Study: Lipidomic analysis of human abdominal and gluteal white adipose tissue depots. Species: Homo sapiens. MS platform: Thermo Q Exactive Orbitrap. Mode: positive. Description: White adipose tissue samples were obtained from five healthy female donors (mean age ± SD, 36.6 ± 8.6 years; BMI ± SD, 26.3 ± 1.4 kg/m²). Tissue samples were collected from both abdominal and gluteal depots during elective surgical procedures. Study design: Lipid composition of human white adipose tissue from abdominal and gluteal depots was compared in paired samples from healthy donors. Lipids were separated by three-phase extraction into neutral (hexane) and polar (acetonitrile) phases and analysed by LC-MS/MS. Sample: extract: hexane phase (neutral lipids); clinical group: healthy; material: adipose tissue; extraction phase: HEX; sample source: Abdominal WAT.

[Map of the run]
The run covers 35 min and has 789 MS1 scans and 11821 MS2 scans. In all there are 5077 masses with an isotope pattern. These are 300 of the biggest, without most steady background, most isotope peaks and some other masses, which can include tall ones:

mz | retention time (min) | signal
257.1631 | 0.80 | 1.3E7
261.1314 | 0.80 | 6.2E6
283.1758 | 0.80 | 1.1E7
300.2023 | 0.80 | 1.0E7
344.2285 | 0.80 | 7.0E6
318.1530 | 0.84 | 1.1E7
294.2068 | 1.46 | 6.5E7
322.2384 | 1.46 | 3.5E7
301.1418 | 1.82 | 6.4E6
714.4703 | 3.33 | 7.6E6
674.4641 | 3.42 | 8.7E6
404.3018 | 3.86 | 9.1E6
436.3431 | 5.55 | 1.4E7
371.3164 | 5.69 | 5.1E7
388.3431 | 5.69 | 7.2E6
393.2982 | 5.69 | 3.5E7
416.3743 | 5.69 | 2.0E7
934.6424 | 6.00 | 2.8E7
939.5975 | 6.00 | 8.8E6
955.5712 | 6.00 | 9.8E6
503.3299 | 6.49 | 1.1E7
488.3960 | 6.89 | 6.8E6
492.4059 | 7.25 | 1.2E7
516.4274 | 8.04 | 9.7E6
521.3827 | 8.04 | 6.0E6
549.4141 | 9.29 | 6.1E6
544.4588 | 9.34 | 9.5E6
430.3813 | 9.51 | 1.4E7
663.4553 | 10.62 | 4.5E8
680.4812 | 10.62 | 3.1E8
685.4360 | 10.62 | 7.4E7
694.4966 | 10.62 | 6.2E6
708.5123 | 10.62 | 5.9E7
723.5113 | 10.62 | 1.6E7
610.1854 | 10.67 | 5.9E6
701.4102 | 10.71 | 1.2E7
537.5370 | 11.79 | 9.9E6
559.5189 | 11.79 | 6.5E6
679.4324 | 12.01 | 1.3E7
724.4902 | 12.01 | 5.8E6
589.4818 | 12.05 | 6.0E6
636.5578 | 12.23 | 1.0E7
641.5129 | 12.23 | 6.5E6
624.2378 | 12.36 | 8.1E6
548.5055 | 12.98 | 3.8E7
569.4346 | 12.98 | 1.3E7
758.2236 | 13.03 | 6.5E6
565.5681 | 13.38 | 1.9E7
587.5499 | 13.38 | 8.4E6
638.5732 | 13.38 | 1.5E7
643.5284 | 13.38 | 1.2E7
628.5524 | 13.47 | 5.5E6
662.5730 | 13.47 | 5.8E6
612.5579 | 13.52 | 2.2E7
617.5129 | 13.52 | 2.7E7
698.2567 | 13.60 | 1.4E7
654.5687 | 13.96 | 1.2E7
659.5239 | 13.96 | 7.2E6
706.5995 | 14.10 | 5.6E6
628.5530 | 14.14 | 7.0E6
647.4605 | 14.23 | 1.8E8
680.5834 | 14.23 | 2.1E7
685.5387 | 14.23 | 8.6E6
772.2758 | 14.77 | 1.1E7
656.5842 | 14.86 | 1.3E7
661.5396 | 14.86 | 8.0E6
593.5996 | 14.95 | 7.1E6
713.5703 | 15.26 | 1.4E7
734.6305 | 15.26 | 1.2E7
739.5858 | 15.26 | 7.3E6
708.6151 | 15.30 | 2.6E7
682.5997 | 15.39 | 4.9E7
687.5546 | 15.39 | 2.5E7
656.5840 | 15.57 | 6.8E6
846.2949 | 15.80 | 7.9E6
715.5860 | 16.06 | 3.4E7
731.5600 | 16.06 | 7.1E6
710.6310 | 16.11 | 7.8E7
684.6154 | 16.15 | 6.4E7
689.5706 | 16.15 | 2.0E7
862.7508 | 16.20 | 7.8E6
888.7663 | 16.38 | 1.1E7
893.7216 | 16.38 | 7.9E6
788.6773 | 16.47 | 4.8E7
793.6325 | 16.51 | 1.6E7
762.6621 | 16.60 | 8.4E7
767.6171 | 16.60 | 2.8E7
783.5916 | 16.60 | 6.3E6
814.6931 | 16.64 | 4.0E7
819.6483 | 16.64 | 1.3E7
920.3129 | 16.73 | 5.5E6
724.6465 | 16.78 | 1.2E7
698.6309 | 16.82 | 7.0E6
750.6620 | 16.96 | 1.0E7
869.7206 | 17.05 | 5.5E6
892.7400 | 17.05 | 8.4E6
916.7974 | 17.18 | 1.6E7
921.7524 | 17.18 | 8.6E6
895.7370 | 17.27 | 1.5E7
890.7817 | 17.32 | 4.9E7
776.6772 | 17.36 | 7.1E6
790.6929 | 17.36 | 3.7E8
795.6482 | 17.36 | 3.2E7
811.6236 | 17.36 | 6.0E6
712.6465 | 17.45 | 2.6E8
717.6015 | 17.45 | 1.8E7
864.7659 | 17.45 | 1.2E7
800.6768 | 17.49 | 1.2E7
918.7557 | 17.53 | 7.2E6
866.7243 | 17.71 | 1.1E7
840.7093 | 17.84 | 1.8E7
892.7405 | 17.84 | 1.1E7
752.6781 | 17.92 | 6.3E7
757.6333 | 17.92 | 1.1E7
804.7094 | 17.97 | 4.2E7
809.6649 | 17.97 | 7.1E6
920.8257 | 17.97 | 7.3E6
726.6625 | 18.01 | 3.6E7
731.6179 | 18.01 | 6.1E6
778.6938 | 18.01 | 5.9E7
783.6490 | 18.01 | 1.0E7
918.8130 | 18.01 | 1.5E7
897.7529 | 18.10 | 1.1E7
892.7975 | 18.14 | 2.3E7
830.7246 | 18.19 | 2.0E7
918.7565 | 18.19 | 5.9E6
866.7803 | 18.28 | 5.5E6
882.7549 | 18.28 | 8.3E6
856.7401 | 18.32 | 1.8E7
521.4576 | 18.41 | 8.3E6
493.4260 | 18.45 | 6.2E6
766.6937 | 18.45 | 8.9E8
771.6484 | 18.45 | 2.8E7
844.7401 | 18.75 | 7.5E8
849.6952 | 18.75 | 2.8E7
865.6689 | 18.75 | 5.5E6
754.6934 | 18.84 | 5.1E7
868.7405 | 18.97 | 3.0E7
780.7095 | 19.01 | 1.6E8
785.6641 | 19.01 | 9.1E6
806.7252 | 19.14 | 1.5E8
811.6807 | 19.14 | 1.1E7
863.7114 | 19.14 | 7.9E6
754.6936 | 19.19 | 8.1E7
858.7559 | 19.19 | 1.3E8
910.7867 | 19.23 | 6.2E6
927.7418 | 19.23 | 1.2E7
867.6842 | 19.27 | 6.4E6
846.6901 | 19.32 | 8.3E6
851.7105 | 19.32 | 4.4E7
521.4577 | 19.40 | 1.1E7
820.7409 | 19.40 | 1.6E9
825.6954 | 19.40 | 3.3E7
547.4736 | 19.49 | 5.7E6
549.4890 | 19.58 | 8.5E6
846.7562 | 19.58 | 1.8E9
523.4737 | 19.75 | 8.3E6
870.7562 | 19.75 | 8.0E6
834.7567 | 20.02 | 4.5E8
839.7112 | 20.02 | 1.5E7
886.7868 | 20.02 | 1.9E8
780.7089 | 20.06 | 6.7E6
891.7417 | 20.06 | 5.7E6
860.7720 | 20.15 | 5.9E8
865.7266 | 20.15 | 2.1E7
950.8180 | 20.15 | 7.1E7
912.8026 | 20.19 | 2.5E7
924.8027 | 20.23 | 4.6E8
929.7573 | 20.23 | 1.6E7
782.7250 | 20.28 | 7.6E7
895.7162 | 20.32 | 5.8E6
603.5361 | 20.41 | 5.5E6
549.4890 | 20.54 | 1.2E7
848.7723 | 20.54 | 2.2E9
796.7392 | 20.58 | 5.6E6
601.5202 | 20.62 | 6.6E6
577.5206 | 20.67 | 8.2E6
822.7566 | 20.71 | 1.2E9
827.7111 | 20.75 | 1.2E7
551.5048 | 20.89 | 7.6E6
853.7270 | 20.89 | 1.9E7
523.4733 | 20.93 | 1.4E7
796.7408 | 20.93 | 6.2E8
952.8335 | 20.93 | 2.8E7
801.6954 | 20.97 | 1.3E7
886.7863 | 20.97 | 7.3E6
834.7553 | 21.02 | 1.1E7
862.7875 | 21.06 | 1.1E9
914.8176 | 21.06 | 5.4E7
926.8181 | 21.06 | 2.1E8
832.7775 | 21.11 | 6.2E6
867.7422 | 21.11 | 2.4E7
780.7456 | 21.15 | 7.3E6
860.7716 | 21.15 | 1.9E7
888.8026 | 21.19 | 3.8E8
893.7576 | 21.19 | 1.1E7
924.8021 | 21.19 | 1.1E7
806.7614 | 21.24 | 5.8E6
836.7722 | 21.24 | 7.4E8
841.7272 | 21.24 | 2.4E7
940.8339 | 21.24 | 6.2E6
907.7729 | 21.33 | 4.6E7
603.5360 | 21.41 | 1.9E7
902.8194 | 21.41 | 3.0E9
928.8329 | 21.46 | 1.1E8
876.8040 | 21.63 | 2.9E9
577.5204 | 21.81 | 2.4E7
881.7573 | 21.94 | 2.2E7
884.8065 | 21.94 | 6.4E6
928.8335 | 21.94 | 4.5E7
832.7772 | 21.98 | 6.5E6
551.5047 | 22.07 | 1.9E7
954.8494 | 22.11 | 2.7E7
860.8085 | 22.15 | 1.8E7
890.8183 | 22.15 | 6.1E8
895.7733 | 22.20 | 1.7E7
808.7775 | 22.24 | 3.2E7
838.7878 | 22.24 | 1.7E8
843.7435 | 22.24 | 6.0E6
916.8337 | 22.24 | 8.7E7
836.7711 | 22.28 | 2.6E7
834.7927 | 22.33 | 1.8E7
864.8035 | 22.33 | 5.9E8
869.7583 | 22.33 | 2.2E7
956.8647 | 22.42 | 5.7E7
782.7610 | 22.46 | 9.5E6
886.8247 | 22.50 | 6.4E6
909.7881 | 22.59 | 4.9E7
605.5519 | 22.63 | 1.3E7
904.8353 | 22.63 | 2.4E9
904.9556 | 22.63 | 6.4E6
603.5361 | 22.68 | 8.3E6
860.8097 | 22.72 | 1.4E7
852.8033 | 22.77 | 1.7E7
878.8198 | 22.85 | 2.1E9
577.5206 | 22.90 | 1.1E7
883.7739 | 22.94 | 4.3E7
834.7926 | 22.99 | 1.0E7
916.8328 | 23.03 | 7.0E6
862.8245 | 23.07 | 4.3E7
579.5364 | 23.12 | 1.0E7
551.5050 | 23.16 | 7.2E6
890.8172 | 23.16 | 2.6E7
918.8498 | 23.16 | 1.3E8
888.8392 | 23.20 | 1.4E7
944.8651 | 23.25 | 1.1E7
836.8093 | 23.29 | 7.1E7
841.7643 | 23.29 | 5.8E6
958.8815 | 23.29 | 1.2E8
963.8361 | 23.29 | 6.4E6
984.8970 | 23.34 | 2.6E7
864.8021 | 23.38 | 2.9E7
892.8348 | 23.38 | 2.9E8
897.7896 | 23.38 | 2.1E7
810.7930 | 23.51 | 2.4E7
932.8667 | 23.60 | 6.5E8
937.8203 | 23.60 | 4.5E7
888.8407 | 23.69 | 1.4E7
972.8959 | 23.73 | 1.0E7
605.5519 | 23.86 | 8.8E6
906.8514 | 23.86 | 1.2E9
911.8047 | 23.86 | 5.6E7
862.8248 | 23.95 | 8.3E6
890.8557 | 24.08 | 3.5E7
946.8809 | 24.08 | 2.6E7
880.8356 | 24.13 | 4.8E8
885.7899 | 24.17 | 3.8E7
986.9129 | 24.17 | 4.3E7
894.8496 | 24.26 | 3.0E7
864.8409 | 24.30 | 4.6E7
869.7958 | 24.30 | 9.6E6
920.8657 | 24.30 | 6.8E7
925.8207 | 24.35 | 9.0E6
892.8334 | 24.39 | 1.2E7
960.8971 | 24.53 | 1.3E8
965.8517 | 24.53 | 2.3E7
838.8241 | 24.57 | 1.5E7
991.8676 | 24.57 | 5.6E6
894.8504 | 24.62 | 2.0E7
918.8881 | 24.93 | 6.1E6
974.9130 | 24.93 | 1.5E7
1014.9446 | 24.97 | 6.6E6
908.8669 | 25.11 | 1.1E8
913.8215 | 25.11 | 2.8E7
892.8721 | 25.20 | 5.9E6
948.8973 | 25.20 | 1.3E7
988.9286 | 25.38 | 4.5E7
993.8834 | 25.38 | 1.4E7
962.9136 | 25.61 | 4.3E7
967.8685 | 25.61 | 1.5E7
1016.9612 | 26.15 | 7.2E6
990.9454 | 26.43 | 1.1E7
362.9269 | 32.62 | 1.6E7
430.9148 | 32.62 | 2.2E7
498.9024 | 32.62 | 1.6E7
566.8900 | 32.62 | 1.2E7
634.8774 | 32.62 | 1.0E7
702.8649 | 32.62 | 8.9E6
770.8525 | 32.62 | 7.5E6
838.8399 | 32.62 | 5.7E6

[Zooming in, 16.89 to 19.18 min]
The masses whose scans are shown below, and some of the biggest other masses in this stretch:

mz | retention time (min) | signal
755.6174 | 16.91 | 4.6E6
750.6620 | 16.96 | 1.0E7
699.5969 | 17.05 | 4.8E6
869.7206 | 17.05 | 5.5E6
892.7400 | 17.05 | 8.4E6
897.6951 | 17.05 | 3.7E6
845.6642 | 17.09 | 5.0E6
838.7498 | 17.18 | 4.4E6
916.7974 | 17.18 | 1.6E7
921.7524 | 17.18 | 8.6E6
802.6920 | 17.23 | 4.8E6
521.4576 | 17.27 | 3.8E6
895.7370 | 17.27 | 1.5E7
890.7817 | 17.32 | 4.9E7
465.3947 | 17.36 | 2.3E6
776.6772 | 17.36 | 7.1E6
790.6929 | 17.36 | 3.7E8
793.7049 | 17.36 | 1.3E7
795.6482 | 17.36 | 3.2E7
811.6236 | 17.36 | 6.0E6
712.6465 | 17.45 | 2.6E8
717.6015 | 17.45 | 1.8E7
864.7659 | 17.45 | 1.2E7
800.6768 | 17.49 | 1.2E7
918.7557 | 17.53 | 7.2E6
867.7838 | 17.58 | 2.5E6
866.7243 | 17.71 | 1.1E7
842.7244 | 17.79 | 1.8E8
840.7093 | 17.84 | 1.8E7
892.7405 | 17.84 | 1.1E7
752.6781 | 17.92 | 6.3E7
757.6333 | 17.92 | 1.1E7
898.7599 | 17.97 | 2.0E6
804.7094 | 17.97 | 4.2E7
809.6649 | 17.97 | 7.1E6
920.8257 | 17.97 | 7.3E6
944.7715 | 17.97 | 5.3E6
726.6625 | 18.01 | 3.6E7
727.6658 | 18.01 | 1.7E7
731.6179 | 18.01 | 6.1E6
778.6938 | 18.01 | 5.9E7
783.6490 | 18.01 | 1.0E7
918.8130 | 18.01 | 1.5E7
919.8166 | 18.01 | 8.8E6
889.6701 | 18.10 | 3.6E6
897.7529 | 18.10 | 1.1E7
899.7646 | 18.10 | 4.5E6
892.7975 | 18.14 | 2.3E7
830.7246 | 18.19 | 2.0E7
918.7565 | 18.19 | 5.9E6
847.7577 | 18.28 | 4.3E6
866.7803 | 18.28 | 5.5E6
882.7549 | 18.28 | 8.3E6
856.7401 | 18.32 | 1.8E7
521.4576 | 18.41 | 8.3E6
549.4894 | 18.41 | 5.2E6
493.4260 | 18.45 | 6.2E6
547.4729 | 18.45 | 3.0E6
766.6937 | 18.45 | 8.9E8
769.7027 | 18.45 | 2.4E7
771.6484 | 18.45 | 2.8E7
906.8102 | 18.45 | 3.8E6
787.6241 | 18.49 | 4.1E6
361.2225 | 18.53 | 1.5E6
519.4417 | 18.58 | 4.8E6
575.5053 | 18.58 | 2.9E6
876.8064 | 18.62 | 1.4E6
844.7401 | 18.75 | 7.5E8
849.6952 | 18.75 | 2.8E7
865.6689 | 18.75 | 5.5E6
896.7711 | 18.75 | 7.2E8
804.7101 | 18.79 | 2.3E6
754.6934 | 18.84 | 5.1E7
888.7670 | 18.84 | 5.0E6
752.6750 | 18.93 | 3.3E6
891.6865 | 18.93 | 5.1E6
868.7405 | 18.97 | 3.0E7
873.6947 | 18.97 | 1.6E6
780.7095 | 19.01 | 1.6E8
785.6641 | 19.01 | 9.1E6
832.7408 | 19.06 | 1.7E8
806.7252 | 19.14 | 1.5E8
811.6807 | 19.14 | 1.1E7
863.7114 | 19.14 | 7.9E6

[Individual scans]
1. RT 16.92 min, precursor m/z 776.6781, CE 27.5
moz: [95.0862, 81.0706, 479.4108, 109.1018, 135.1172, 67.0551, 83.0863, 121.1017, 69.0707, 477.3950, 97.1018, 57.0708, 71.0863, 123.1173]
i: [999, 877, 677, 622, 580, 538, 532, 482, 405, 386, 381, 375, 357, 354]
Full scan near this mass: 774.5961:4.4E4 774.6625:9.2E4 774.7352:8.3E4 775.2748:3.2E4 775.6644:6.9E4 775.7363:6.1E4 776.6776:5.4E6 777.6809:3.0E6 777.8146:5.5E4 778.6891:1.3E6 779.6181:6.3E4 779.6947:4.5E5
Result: Level 3: TG 45:3 | C48H86O6 | [M+NH4]+.
Annotated peaks: 479.4108 C30H55O4+; 477.3950 C30H53O4+; 109.1018 C8H13+; 97.1018 C7H13+; 95.0862 C7H11+; 83.0863 C6H11+; 81.0706 C6H9+; 71.0863 C5H11+; 69.0707 C5H9+; 67.0551 C5H7+; 57.0708 C4H9+

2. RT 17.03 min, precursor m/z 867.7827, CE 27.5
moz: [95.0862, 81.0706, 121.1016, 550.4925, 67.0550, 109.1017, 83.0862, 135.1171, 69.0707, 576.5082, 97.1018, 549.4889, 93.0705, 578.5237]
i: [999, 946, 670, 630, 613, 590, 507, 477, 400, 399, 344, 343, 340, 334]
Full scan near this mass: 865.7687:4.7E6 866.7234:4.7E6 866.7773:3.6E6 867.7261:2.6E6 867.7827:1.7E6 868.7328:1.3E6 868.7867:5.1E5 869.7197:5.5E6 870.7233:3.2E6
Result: Small ions: 109.1017 C8H13+, 97.1018 C7H13+, 95.0862 C7H11+, 93.0705 C7H9+, 83.0862 C6H11+, 81.0706 C6H9+, 69.0707 C5H9+, 67.0550 C5H7+. The spectrum may be mixed.

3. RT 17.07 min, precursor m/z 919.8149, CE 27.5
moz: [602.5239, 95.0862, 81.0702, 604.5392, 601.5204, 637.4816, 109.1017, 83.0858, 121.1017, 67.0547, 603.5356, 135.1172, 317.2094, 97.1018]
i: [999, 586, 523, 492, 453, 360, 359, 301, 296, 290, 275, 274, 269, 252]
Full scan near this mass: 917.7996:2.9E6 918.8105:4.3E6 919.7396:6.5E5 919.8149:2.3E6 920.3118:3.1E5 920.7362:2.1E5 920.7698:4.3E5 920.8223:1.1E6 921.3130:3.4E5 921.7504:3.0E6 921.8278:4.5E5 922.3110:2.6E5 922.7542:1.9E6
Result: Tentative composition C57H108NO7+. The selected precursor is its M+1 isotope peak. Estimated probability 0.78.

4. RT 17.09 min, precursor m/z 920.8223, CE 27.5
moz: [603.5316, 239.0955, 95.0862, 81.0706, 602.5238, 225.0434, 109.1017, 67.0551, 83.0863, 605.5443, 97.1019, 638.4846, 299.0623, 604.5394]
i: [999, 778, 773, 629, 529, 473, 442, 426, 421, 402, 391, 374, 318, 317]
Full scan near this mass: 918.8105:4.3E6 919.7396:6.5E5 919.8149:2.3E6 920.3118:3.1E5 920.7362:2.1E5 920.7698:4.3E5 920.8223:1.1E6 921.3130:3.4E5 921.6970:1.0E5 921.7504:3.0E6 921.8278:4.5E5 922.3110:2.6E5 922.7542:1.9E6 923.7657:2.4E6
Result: Tentative composition C57H108NO7+. The selected precursor is its M+2 isotope peak. Estimated probability 0.52.

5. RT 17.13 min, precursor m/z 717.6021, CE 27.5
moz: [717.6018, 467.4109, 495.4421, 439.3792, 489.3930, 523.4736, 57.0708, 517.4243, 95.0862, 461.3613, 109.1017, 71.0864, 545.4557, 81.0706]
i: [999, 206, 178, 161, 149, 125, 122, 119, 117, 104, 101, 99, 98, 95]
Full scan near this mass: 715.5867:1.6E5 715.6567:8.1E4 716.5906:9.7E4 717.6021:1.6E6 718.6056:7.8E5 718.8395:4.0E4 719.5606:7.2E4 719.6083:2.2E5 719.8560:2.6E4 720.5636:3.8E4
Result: Ion C43H82NaO6+, likely [M+Na]+ of C43H82O6; structure open. Estimated probability 0.95. Likely class: Glycerolipids.
Annotated peaks: 717.6018 C43H82NaO6+ (precursor); 545.4557 C33H62NaO4+; 517.4243 C31H58NaO4+; 489.3930 C29H54NaO4+; 461.3613 C27H50NaO4+; 109.1017 C8H13+; 95.0862 C7H11+; 81.0706 C6H9+; 71.0864 C5H11+; 57.0708 C4H9+

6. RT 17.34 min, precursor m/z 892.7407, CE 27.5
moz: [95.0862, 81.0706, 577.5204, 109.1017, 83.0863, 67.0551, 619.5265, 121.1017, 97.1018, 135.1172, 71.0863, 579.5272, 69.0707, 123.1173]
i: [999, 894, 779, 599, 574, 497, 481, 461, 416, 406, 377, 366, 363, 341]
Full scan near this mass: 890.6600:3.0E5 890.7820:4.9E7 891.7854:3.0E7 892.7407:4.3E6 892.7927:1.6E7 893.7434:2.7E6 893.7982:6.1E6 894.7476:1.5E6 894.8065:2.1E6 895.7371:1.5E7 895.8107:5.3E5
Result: The ion is C57H98NO6+. Estimated probability 1.00. Likely class: Glycerolipids.
Annotated peaks: 577.5204 C37H69O4+; 109.1017 C8H13+; 97.1018 C7H13+; 95.0862 C7H11+; 83.0863 C6H11+; 81.0706 C6H9+; 71.0863 C5H11+; 69.0707 C5H9+; 67.0551 C5H7+

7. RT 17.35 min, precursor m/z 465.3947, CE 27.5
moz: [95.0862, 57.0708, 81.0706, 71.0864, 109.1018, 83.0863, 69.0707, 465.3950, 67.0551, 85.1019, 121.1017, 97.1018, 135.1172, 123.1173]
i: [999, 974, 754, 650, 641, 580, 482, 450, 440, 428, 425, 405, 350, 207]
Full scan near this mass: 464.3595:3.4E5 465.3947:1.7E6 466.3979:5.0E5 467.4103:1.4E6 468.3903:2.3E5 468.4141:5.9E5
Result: The ion is C29H53O4+. Estimated probability 0.96. Likely class: Glycerolipids. Possibly formed in the source.
Annotated peaks: 465.3950 C29H53O4+ (precursor); 109.1018 C8H13+; 97.1018 C7H13+; 95.0862 C7H11+; 85.1019 C6H13+; 83.0863 C6H11+; 81.0706 C6H9+; 71.0864 C5H11+; 69.0707 C5H9+; 67.0551 C5H7+; 57.0708 C4H9+

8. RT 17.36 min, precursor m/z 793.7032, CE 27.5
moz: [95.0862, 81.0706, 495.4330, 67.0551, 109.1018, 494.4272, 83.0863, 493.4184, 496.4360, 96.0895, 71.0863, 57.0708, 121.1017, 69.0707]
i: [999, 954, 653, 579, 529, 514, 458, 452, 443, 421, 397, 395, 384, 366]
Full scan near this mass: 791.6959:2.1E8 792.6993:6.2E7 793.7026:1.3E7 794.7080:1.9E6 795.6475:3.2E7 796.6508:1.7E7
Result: The ion is C48H93N2O6+. This ion alone may not settle the call. Estimated probability 0.92.
Annotated peaks: 109.1018 C8H13+; 95.0862 C7H11+; 83.0863 C6H11+; 81.0706 C6H9+; 71.0863 C5H11+; 69.0707 C5H9+; 67.0551 C5H7+; 57.0708 C4H9+

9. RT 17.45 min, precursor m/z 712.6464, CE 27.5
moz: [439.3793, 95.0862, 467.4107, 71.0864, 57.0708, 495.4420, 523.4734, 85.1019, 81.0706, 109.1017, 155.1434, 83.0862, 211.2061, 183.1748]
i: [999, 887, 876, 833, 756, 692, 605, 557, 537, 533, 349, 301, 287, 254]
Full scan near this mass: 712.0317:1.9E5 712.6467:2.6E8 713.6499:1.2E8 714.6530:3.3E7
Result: This mass peaks at the same time as that of scan 5, and together they fit one molecule, C43H82O6, as [M+Na]+ there and [M+NH4]+ here. [M+NH4]+ of TG 40:0, C43H82O6 (rule-based lipid annotation). Sum composition; the individual chains are not resolved.
Annotated peaks: 523.4734 C33H63O4+; 495.4420 C31H59O4+; 467.4107 C29H55O4+; 439.3793 C27H51O4+; 211.2061 C14H27O+; 183.1748 C12H23O+; 155.1434 C10H19O+; 109.1017 C8H13+; 95.0862 C7H11+; 85.1019 C6H13+; 83.0862 C6H11+; 81.0706 C6H9+; 71.0864 C5H11+; 57.0708 C4H9+

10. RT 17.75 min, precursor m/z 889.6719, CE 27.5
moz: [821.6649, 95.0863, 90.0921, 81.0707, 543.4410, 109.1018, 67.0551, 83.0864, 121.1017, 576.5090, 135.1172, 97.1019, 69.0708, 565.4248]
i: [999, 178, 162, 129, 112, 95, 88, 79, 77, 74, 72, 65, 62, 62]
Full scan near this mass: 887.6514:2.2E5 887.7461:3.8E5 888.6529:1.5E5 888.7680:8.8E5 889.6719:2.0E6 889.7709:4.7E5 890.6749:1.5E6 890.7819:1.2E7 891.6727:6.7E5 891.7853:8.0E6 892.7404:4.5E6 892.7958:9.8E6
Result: The ion is C55H94KO6+. This ion alone may not settle the call.

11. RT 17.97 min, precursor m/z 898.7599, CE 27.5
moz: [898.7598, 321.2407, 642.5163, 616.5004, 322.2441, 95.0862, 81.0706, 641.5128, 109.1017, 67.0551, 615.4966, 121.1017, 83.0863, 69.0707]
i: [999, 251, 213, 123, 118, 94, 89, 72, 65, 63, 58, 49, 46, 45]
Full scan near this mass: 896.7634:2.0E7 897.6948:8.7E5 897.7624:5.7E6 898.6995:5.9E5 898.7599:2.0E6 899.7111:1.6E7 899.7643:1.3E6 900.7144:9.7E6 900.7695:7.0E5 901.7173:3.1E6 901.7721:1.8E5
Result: Tentative composition C55H102NaO7+.

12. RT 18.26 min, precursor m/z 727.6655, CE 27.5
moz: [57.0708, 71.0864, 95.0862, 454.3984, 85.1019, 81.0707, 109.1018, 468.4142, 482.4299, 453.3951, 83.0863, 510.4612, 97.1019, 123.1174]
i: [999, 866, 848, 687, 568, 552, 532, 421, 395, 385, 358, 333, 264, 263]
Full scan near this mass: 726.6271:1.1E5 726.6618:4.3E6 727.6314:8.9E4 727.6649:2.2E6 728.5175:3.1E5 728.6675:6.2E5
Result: Tentative composition C44H88NO6+.

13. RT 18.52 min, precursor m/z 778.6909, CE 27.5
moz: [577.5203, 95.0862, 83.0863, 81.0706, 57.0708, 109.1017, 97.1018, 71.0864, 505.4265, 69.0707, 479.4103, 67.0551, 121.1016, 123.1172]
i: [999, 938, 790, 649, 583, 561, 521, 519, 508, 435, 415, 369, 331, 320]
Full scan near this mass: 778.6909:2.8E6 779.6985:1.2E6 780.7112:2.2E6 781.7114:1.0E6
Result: Lipid: TG 45:2 (C48H88O6, [M+NH4]+).
Annotated peaks: 577.5203 C37H69O4+; 505.4265 C32H57O4+; 109.1017 C8H13+; 97.1018 C7H13+; 95.0862 C7H11+; 83.0863 C6H11+; 81.0706 C6H9+; 71.0864 C5H11+; 69.0707 C5H9+; 67.0551 C5H7+; 57.0708 C4H9+

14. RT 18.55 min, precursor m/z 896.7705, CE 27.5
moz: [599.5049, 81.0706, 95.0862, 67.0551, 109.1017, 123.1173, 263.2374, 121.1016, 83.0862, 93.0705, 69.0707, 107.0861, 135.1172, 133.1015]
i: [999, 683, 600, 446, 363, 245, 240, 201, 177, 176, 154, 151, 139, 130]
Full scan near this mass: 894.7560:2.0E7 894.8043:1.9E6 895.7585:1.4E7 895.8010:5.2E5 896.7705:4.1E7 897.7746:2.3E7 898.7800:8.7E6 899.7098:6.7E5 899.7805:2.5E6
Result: Lipid: TG 54:6 (C57H98O6, [M+NH4]+).
Annotated peaks: 599.5049 C39H67O4+; 263.2374 C18H31O+; 133.1015 C10H13+; 109.1017 C8H13+; 107.0861 C8H11+; 95.0862 C7H11+; 93.0705 C7H9+; 83.0862 C6H11+; 81.0706 C6H9+; 69.0707 C5H9+; 67.0551 C5H7+

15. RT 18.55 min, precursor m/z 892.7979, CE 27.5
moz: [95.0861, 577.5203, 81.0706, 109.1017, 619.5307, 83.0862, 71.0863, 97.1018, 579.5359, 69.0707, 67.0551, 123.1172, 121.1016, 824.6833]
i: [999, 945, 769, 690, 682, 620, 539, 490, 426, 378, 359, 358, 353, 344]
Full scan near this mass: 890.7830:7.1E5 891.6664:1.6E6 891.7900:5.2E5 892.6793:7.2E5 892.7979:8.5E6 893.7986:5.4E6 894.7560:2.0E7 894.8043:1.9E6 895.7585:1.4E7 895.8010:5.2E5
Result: The ion is C55H106NO7+. Estimated probability 0.94.
Annotated peaks: 579.5359 C37H71O4+; 577.5203 C37H69O4+; 109.1017 C8H13+; 97.1018 C7H13+; 95.0861 C7H11+; 83.0862 C6H11+; 81.0706 C6H9+; 71.0863 C5H11+; 69.0707 C5H9+; 67.0551 C5H7+

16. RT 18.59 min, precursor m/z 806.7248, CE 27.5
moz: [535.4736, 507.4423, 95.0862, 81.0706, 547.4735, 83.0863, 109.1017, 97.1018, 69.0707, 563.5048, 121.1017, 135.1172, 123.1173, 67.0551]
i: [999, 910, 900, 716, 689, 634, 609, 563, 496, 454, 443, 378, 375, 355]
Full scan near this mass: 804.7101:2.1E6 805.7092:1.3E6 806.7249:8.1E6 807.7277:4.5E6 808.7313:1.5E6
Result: Level 3: TG 47:2 | C50H92O6 | [M+NH4]+.
Annotated peaks: 563.5048 C36H67O4+; 547.4735 C35H63O4+; 535.4736 C34H63O4+; 507.4423 C32H59O4+; 109.1017 C8H13+; 97.1018 C7H13+; 95.0862 C7H11+; 83.0863 C6H11+; 81.0706 C6H9+; 69.0707 C5H9+; 67.0551 C5H7+

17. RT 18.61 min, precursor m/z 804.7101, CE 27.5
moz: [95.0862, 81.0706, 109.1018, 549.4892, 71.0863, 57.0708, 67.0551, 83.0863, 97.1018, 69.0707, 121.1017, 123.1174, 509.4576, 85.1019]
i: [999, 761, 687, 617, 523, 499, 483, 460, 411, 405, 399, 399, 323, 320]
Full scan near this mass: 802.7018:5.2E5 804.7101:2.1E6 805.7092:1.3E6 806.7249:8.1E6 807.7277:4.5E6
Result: Level 3: TG 47:3 | C50H90O6 | [M+NH4]+.
Annotated peaks: 549.4892 C35H65O4+; 509.4576 C32H61O4+; 109.1018 C8H13+; 97.1018 C7H13+; 95.0862 C7H11+; 85.1019 C6H13+; 83.0863 C6H11+; 81.0706 C6H9+; 71.0863 C5H11+; 69.0707 C5H9+; 67.0551 C5H7+; 57.0708 C4H9+

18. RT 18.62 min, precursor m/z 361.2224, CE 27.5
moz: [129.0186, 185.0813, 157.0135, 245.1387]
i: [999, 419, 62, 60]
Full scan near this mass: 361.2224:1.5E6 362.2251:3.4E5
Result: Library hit: Tributyl citrate; C18H32O7; [M+H]+; CCCCOC(=O)CC(O)(CC(=O)OCCCC)C(=O)OCCCC. Compound class: Carboxylic acids and derivatives.
Annotated peaks: 185.0813 C9H13O4+; 157.0135 C6H5O5+; 129.0186 C5H5O4+

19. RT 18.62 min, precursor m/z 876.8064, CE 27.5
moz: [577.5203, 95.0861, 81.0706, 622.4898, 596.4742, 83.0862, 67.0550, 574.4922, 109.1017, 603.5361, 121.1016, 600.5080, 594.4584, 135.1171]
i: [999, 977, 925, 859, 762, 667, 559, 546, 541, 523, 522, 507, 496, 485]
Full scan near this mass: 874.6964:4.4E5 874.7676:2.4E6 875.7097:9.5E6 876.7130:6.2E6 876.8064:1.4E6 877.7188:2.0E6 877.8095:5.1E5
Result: Ion C55H106NO6+, likely [M+NH4]+ of C55H102O6; structure open. Estimated probability 0.92. Likely class: Glycerolipids. This scan alone may not settle the call. The spectrum may be mixed.
Annotated peaks: 603.5361 C39H71O4+; 577.5203 C37H69O4+; 109.1017 C8H13+; 95.0861 C7H11+; 83.0862 C6H11+; 81.0706 C6H9+; 67.0550 C5H7+

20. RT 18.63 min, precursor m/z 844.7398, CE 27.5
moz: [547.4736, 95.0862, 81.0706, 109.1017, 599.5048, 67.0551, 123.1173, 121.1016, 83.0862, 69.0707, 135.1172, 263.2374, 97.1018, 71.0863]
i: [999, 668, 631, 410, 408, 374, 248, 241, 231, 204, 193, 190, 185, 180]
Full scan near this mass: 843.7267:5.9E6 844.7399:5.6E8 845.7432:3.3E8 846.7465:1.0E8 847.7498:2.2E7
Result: Level 3: TG 50:4 | C53H94O6 | [M+NH4]+.
Annotated peaks: 599.5048 C39H67O4+; 547.4736 C35H63O4+; 263.2374 C18H31O+; 109.1017 C8H13+; 97.1018 C7H13+; 95.0862 C7H11+; 83.0862 C6H11+; 81.0706 C6H9+; 71.0863 C5H11+; 69.0707 C5H9+; 67.0551 C5H7+

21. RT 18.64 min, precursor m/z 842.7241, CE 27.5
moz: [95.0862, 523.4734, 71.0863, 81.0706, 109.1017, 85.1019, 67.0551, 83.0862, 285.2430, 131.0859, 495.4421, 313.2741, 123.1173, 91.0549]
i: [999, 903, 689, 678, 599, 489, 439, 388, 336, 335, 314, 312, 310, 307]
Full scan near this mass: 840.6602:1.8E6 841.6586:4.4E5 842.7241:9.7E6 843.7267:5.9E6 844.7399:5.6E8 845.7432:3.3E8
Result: triacylglycerol; TG 50:5; C53H92O6; [M+NH4]+.
Annotated peaks: 523.4734 C33H63O4+; 495.4421 C31H59O4+; 285.2430 C17H33O3+; 131.0859 C10H11+; 109.1017 C8H13+; 95.0862 C7H11+; 91.0549 C7H7+; 85.1019 C6H13+; 83.0862 C6H11+; 81.0706 C6H9+; 71.0863 C5H11+; 67.0551 C5H7+

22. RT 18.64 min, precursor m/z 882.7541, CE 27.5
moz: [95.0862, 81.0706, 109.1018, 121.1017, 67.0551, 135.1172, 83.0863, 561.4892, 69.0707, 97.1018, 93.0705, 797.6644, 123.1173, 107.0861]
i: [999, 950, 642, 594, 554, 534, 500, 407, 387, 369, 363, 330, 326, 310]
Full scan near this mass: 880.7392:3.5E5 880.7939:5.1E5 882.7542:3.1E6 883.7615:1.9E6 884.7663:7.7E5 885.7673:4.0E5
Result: [M+NH4]+ of TG 53:6, C56H96O6 (rule-based lipid annotation).
Annotated peaks: 561.4892 C36H65O4+; 109.1018 C8H13+; 107.0861 C8H11+; 97.1018 C7H13+; 95.0862 C7H11+; 93.0705 C7H9+; 83.0863 C6H11+; 81.0706 C6H9+; 69.0707 C5H9+; 67.0551 C5H7+

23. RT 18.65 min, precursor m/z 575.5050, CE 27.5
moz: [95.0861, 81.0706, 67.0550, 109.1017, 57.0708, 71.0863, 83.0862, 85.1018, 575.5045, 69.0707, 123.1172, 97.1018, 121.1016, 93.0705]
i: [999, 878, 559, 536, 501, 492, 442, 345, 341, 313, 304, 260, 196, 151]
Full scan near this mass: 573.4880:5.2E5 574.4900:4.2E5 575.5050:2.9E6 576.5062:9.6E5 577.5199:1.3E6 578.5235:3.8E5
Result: The ion is C37H67O4+. Estimated probability 1.00. Likely class: Glycerolipids.
Annotated peaks: 575.5045 C37H67O4+ (precursor); 109.1017 C8H13+; 97.1018 C7H13+; 95.0861 C7H11+; 93.0705 C7H9+; 85.1018 C6H13+; 83.0862 C6H11+; 81.0706 C6H9+; 71.0863 C5H11+; 69.0707 C5H9+; 67.0550 C5H7+; 57.0708 C4H9+

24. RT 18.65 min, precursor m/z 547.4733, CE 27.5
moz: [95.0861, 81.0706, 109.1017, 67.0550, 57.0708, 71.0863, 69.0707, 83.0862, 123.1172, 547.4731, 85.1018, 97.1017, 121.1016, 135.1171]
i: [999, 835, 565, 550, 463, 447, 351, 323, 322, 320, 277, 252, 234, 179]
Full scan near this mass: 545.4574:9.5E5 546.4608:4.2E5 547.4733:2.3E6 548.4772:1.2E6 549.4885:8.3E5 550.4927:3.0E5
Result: The ion is C35H63O4+. Estimated probability 0.99. Likely class: Glycerolipids.
Annotated peaks: 547.4731 C35H63O4+ (precursor); 109.1017 C8H13+; 97.1017 C7H13+; 95.0861 C7H11+; 85.1018 C6H13+; 83.0862 C6H11+; 81.0706 C6H9+; 71.0863 C5H11+; 69.0707 C5H9+; 67.0550 C5H7+; 57.0708 C4H9+

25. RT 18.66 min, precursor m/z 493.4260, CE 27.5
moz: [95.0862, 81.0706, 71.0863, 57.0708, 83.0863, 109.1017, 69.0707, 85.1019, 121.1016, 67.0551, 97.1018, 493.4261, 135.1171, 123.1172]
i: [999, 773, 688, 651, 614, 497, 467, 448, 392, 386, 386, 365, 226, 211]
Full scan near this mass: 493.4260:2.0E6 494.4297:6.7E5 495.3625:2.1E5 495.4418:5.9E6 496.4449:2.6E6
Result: The ion is C31H57O4+. Estimated probability 1.00. Likely class: Glycerolipids. Possibly formed in the source.
Annotated peaks: 493.4261 C31H57O4+ (precursor); 109.1017 C8H13+; 97.1018 C7H13+; 95.0862 C7H11+; 85.1019 C6H13+; 83.0863 C6H11+; 81.0706 C6H9+; 71.0863 C5H11+; 69.0707 C5H9+; 67.0551 C5H7+; 57.0708 C4H9+

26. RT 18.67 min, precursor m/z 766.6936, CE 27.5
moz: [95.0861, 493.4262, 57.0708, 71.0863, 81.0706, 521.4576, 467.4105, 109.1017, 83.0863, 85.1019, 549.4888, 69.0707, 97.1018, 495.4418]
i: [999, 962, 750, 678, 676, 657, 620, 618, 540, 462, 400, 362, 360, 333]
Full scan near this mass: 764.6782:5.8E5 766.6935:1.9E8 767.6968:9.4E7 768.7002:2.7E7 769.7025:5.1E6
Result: [M+NH4]+ of TG 44:1, C47H88O6 (rule-based lipid annotation).
Annotated peaks: 521.4576 C33H61O4+; 495.4418 C31H59O4+; 493.4262 C31H57O4+; 467.4105 C29H55O4+; 109.1017 C8H13+; 97.1018 C7H13+; 95.0861 C7H11+; 85.1019 C6H13+; 83.0863 C6H11+; 81.0706 C6H9+; 71.0863 C5H11+; 69.0707 C5H9+; 57.0708 C4H9+

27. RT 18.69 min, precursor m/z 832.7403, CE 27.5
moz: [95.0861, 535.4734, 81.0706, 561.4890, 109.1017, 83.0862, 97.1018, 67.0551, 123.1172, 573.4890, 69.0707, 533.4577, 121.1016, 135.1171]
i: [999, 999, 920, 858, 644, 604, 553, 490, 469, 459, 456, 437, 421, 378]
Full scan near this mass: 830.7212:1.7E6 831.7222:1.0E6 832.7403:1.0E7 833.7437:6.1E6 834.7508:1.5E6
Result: Lipid: TG 49:3 (C52H94O6, [M+NH4]+).
Annotated peaks: 573.4890 C37H65O4+; 561.4890 C36H65O4+; 535.4734 C34H63O4+; 533.4577 C34H61O4+; 109.1017 C8H13+; 97.1018 C7H13+; 95.0861 C7H11+; 83.0862 C6H11+; 81.0706 C6H9+; 69.0707 C5H9+; 67.0551 C5H7+

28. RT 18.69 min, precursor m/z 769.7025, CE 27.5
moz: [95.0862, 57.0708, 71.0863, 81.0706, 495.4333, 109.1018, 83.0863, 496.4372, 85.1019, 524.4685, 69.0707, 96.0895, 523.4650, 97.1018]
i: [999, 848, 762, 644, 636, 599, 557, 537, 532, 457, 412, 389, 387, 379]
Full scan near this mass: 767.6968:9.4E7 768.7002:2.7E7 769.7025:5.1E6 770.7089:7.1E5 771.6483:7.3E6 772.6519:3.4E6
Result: The ion is C46H93N2O6+. This ion alone may not settle the call. Estimated probability 0.93.
Annotated peaks: 524.4685 C32H62NO4+; 496.4372 C30H58NO4+; 109.1018 C8H13+; 97.1018 C7H13+; 95.0862 C7H11+; 85.1019 C6H13+; 83.0863 C6H11+; 81.0706 C6H9+; 71.0863 C5H11+; 69.0707 C5H9+; 57.0708 C4H9+

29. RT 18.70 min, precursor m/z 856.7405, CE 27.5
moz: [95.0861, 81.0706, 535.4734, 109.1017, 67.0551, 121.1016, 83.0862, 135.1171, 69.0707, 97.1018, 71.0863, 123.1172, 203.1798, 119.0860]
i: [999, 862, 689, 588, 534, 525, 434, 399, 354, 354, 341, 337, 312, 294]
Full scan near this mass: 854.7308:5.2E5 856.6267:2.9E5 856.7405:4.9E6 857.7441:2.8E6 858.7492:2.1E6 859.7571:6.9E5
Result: Tentative composition C54H98NO6+.
Annotated peaks: 535.4734 C34H63O4+; 203.1798 C15H23+; 119.0860 C9H11+; 109.1017 C8H13+; 97.1018 C7H13+; 95.0861 C7H11+; 83.0862 C6H11+; 81.0706 C6H9+; 71.0863 C5H11+; 69.0707 C5H9+; 67.0551 C5H7+

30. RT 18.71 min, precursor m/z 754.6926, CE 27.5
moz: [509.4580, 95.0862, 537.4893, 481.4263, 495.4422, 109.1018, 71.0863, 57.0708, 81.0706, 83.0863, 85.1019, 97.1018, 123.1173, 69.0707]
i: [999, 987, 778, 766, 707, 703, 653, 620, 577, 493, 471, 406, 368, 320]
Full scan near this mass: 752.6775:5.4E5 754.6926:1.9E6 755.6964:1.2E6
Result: [M+NH4]+ of TG 43:0, C46H88O6 (rule-based lipid annotation).
Annotated peaks: 537.4893 C34H65O4+; 509.4580 C32H61O4+; 495.4422 C31H59O4+; 481.4263 C30H57O4+; 109.1018 C8H13+; 97.1018 C7H13+; 95.0862 C7H11+; 85.1019 C6H13+; 83.0863 C6H11+; 81.0706 C6H9+; 71.0863 C5H11+; 69.0707 C5H9+; 57.0708 C4H9+

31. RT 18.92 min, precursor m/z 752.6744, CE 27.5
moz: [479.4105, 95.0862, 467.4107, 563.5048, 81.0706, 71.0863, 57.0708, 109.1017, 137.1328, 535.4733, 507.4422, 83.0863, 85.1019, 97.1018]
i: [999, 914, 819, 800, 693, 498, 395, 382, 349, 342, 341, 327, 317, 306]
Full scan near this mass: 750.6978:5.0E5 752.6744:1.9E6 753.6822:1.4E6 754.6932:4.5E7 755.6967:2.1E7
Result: Ion C46H90NO6+, likely [M+NH4]+ of C46H86O6; structure open. Estimated probability 0.94. Likely class: Glycerolipids.
Annotated peaks: 563.5048 C36H67O4+; 535.4733 C34H63O4+; 507.4422 C32H59O4+; 479.4105 C30H55O4+; 467.4107 C29H55O4+; 109.1017 C8H13+; 97.1018 C7H13+; 95.0862 C7H11+; 85.1019 C6H13+; 83.0863 C6H11+; 81.0706 C6H9+; 71.0863 C5H11+; 57.0708 C4H9+

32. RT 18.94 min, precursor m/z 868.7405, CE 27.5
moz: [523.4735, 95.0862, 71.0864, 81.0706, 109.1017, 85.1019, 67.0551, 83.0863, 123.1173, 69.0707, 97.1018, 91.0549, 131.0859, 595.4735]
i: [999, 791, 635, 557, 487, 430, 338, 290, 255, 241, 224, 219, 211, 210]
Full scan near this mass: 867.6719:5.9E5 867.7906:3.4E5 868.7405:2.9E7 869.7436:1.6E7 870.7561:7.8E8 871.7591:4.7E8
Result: Level 3: TG 52:6 | C55H94O6 | [M+NH4]+.
Annotated peaks: 595.4735 C39H63O4+; 523.4735 C33H63O4+; 131.0859 C10H11+; 109.1017 C8H13+; 97.1018 C7H13+; 95.0862 C7H11+; 91.0549 C7H7+; 85.1019 C6H13+; 83.0863 C6H11+; 81.0706 C6H9+; 71.0864 C5H11+; 69.0707 C5H9+; 67.0551 C5H7+

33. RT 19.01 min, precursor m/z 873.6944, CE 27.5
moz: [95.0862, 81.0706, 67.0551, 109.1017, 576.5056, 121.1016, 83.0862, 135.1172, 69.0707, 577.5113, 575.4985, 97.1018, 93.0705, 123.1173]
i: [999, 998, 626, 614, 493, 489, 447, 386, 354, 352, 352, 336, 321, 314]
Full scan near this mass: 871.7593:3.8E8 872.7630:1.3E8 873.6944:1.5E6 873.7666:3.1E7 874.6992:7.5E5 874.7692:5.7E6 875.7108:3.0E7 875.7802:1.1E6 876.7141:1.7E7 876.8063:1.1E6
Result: Elutes with scan 32, and the two masses fit one molecule, C55H94O6, as [M+NH4]+ there and [M+Na]+ here. The ion is then C55H94NaO6+.
Annotated peaks: 109.1017 C8H13+; 97.1018 C7H13+; 95.0862 C7H11+; 93.0705 C7H9+; 83.0862 C6H11+; 81.0706 C6H9+; 69.0707 C5H9+; 67.0551 C5H7+

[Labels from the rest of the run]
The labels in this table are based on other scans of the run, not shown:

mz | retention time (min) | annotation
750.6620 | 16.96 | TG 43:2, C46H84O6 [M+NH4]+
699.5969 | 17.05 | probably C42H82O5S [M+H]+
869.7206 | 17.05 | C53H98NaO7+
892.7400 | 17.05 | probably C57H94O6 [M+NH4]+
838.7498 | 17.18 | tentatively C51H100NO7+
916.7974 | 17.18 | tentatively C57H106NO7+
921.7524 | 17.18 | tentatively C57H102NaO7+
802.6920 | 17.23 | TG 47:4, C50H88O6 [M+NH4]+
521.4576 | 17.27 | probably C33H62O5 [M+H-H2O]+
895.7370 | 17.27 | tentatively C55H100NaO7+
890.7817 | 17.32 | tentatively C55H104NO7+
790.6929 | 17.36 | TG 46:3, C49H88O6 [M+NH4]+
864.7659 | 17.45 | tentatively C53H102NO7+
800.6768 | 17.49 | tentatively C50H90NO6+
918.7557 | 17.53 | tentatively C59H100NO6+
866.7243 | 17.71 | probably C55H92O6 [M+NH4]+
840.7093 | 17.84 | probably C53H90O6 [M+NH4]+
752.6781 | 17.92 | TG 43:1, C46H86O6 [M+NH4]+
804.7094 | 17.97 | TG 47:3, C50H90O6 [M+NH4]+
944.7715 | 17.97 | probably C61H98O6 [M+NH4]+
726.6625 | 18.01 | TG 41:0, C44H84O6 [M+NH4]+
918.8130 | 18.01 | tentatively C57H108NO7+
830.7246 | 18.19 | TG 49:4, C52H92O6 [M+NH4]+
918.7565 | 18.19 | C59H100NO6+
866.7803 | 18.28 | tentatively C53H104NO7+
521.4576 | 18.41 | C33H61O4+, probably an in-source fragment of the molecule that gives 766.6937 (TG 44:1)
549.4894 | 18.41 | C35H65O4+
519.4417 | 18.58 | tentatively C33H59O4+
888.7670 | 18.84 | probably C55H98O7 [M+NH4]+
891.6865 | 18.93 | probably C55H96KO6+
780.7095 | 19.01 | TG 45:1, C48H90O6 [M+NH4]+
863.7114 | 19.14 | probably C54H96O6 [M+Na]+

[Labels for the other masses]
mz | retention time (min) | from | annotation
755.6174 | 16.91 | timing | probably [M+Na]+ of the molecule that gives 750.6620 (TG 43:2)
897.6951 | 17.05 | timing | probably [M+Na]+ of the molecule that gives 892.7400 (C57H94O6)
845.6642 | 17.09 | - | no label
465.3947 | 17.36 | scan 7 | C29H53O4+
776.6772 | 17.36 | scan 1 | TG 45:3, C48H86O6 [M+NH4]+
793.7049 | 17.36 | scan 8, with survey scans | probably an isotope peak of 790.6929, and not the ion that its scan alone suggests
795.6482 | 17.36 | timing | probably [M+Na]+ of the molecule that gives 790.6929 (TG 46:3)
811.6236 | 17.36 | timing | probably [M+K]+ of the molecule that gives 790.6929 (TG 46:3)
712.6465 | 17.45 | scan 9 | TG 40:0, C43H82O6 [M+NH4]+
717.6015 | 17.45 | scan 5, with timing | probably [M+Na]+ of the molecule that gives 712.6465 (TG 40:0)
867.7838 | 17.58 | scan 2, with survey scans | probably an isotope peak of 866.7783
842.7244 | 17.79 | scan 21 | TG 50:5, C53H92O6 [M+NH4]+
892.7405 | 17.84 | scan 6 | C57H98NO6+
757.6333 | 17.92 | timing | probably [M+Na]+ of the molecule that gives 752.6781 (TG 43:1)
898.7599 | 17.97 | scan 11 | perhaps an isotope peak of C55H102NaO7+
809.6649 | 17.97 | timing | probably [M+Na]+ of the molecule that gives 804.7094 (TG 47:3)
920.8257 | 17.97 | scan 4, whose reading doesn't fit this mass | no label
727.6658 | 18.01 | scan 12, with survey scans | probably an isotope peak of 726.6625
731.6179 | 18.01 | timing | probably [M+Na]+ of the molecule that gives 726.6625 (TG 41:0)
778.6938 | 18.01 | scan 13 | TG 45:2, C48H88O6 [M+NH4]+
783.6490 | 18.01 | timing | probably [M+Na]+ of the molecule that gives 778.6938 (TG 45:2)
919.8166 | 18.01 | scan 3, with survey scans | probably an isotope peak of 918.8130
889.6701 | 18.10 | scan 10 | probably C55H94KO6+
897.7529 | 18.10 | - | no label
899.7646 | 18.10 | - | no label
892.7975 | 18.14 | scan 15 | C55H106NO7+
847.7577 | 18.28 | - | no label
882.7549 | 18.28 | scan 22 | TG 53:6, C56H96O6 [M+NH4]+
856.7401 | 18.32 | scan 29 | tentatively C54H98NO6+
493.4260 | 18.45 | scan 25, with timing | C31H57O4+, probably an in-source fragment of the molecule that gives 766.6937 (TG 44:1)
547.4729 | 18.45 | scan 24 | C35H63O4+
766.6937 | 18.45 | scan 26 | TG 44:1, C47H88O6 [M+NH4]+
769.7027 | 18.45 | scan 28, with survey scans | probably an isotope peak of 766.6937, and not the ion that its scan alone suggests
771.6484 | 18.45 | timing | probably [M+Na]+ of the molecule that gives 766.6937 (TG 44:1)
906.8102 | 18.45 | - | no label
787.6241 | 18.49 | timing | probably [M+K]+ of the molecule that gives 766.6937 (TG 44:1)
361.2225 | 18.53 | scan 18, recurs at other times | putatively Tributyl citrate, C18H32O7 [M+H]+, usually a lab contaminant (perhaps background, or a peak's tail)
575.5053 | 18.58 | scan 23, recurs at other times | C37H67O4+ (perhaps background, or a peak's tail)
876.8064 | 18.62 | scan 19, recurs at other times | probably C55H102O6 [M+NH4]+ (the spectrum may be mixed) (perhaps background, or a peak's tail)
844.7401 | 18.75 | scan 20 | TG 50:4, C53H94O6 [M+NH4]+
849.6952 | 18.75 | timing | probably [M+Na]+ of the molecule that gives 844.7401 (TG 50:4)
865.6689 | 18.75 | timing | probably [M+K]+ of the molecule that gives 844.7401 (TG 50:4)
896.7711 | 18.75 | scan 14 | TG 54:6, C57H98O6 [M+NH4]+
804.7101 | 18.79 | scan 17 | TG 47:3, C50H90O6 [M+NH4]+
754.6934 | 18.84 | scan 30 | TG 43:0, C46H88O6 [M+NH4]+
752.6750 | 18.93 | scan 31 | probably C46H86O6 [M+NH4]+
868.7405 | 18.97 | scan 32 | TG 52:6, C55H94O6 [M+NH4]+
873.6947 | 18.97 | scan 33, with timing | probably [M+Na]+ of the molecule that gives 868.7405 (TG 52:6)
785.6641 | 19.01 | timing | probably [M+Na]+ of the molecule that gives 780.7095 (TG 45:1)
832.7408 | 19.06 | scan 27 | TG 49:3, C52H94O6 [M+NH4]+
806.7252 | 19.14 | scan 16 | TG 47:2, C50H92O6 [M+NH4]+
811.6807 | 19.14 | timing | probably [M+Na]+ of the molecule that gives 806.7252 (TG 47:2)

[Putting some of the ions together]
- At 16.96 min, 2 masses probably come from one molecule, TG 43:2 (C46H84O6): 750.6620 [M+NH4]+ and 755.6174 [M+Na]+.
- At 17.05 min, 2 masses probably come from one molecule, C57H94O6: 892.7400 [M+NH4]+ and 897.6951 [M+Na]+.
- At 17.36 min, 3 masses probably come from one molecule, TG 46:3 (C49H88O6): 790.6929 [M+NH4]+, 795.6482 [M+Na]+ and 811.6236 [M+K]+.
- At 17.45 min, 2 masses probably come from one molecule, TG 40:0 (C43H82O6): 712.6465 [M+NH4]+ and 717.6015 [M+Na]+.
- At 17.92 min, 2 masses probably come from one molecule, TG 43:1 (C46H86O6): 752.6781 [M+NH4]+ and 757.6333 [M+Na]+.
- At 17.97 min, 2 masses probably come from one molecule, TG 47:3 (C50H90O6): 804.7094 [M+NH4]+ and 809.6649 [M+Na]+.
- At 18.01 min, 2 masses probably come from one molecule, TG 45:2 (C48H88O6): 778.6938 [M+NH4]+ and 783.6490 [M+Na]+.
- At 18.01 min, 2 masses probably come from one molecule, TG 41:0 (C44H84O6): 726.6625 [M+NH4]+ and 731.6179 [M+Na]+.
- At 18.45 min, 5 masses probably come from one molecule, TG 44:1 (C47H88O6): 766.6937 [M+NH4]+, 771.6484 [M+Na]+, 787.6241 [M+K]+, 493.4260 fragment and 521.4576 fragment.
- At 18.75 min, 3 masses probably come from one molecule, TG 50:4 (C53H94O6): 844.7401 [M+NH4]+, 849.6952 [M+Na]+ and 865.6689 [M+K]+.
- At 18.97 min, 2 masses probably come from one molecule, TG 52:6 (C55H94O6): 868.7405 [M+NH4]+ and 873.6947 [M+Na]+.
- At 19.01 min, 2 masses probably come from one molecule, TG 45:1 (C48H90O6): 780.7095 [M+NH4]+ and 785.6641 [M+Na]+.
- At 19.14 min, 2 masses probably come from one molecule, TG 47:2 (C50H92O6): 806.7252 [M+NH4]+ and 811.6807 [M+Na]+.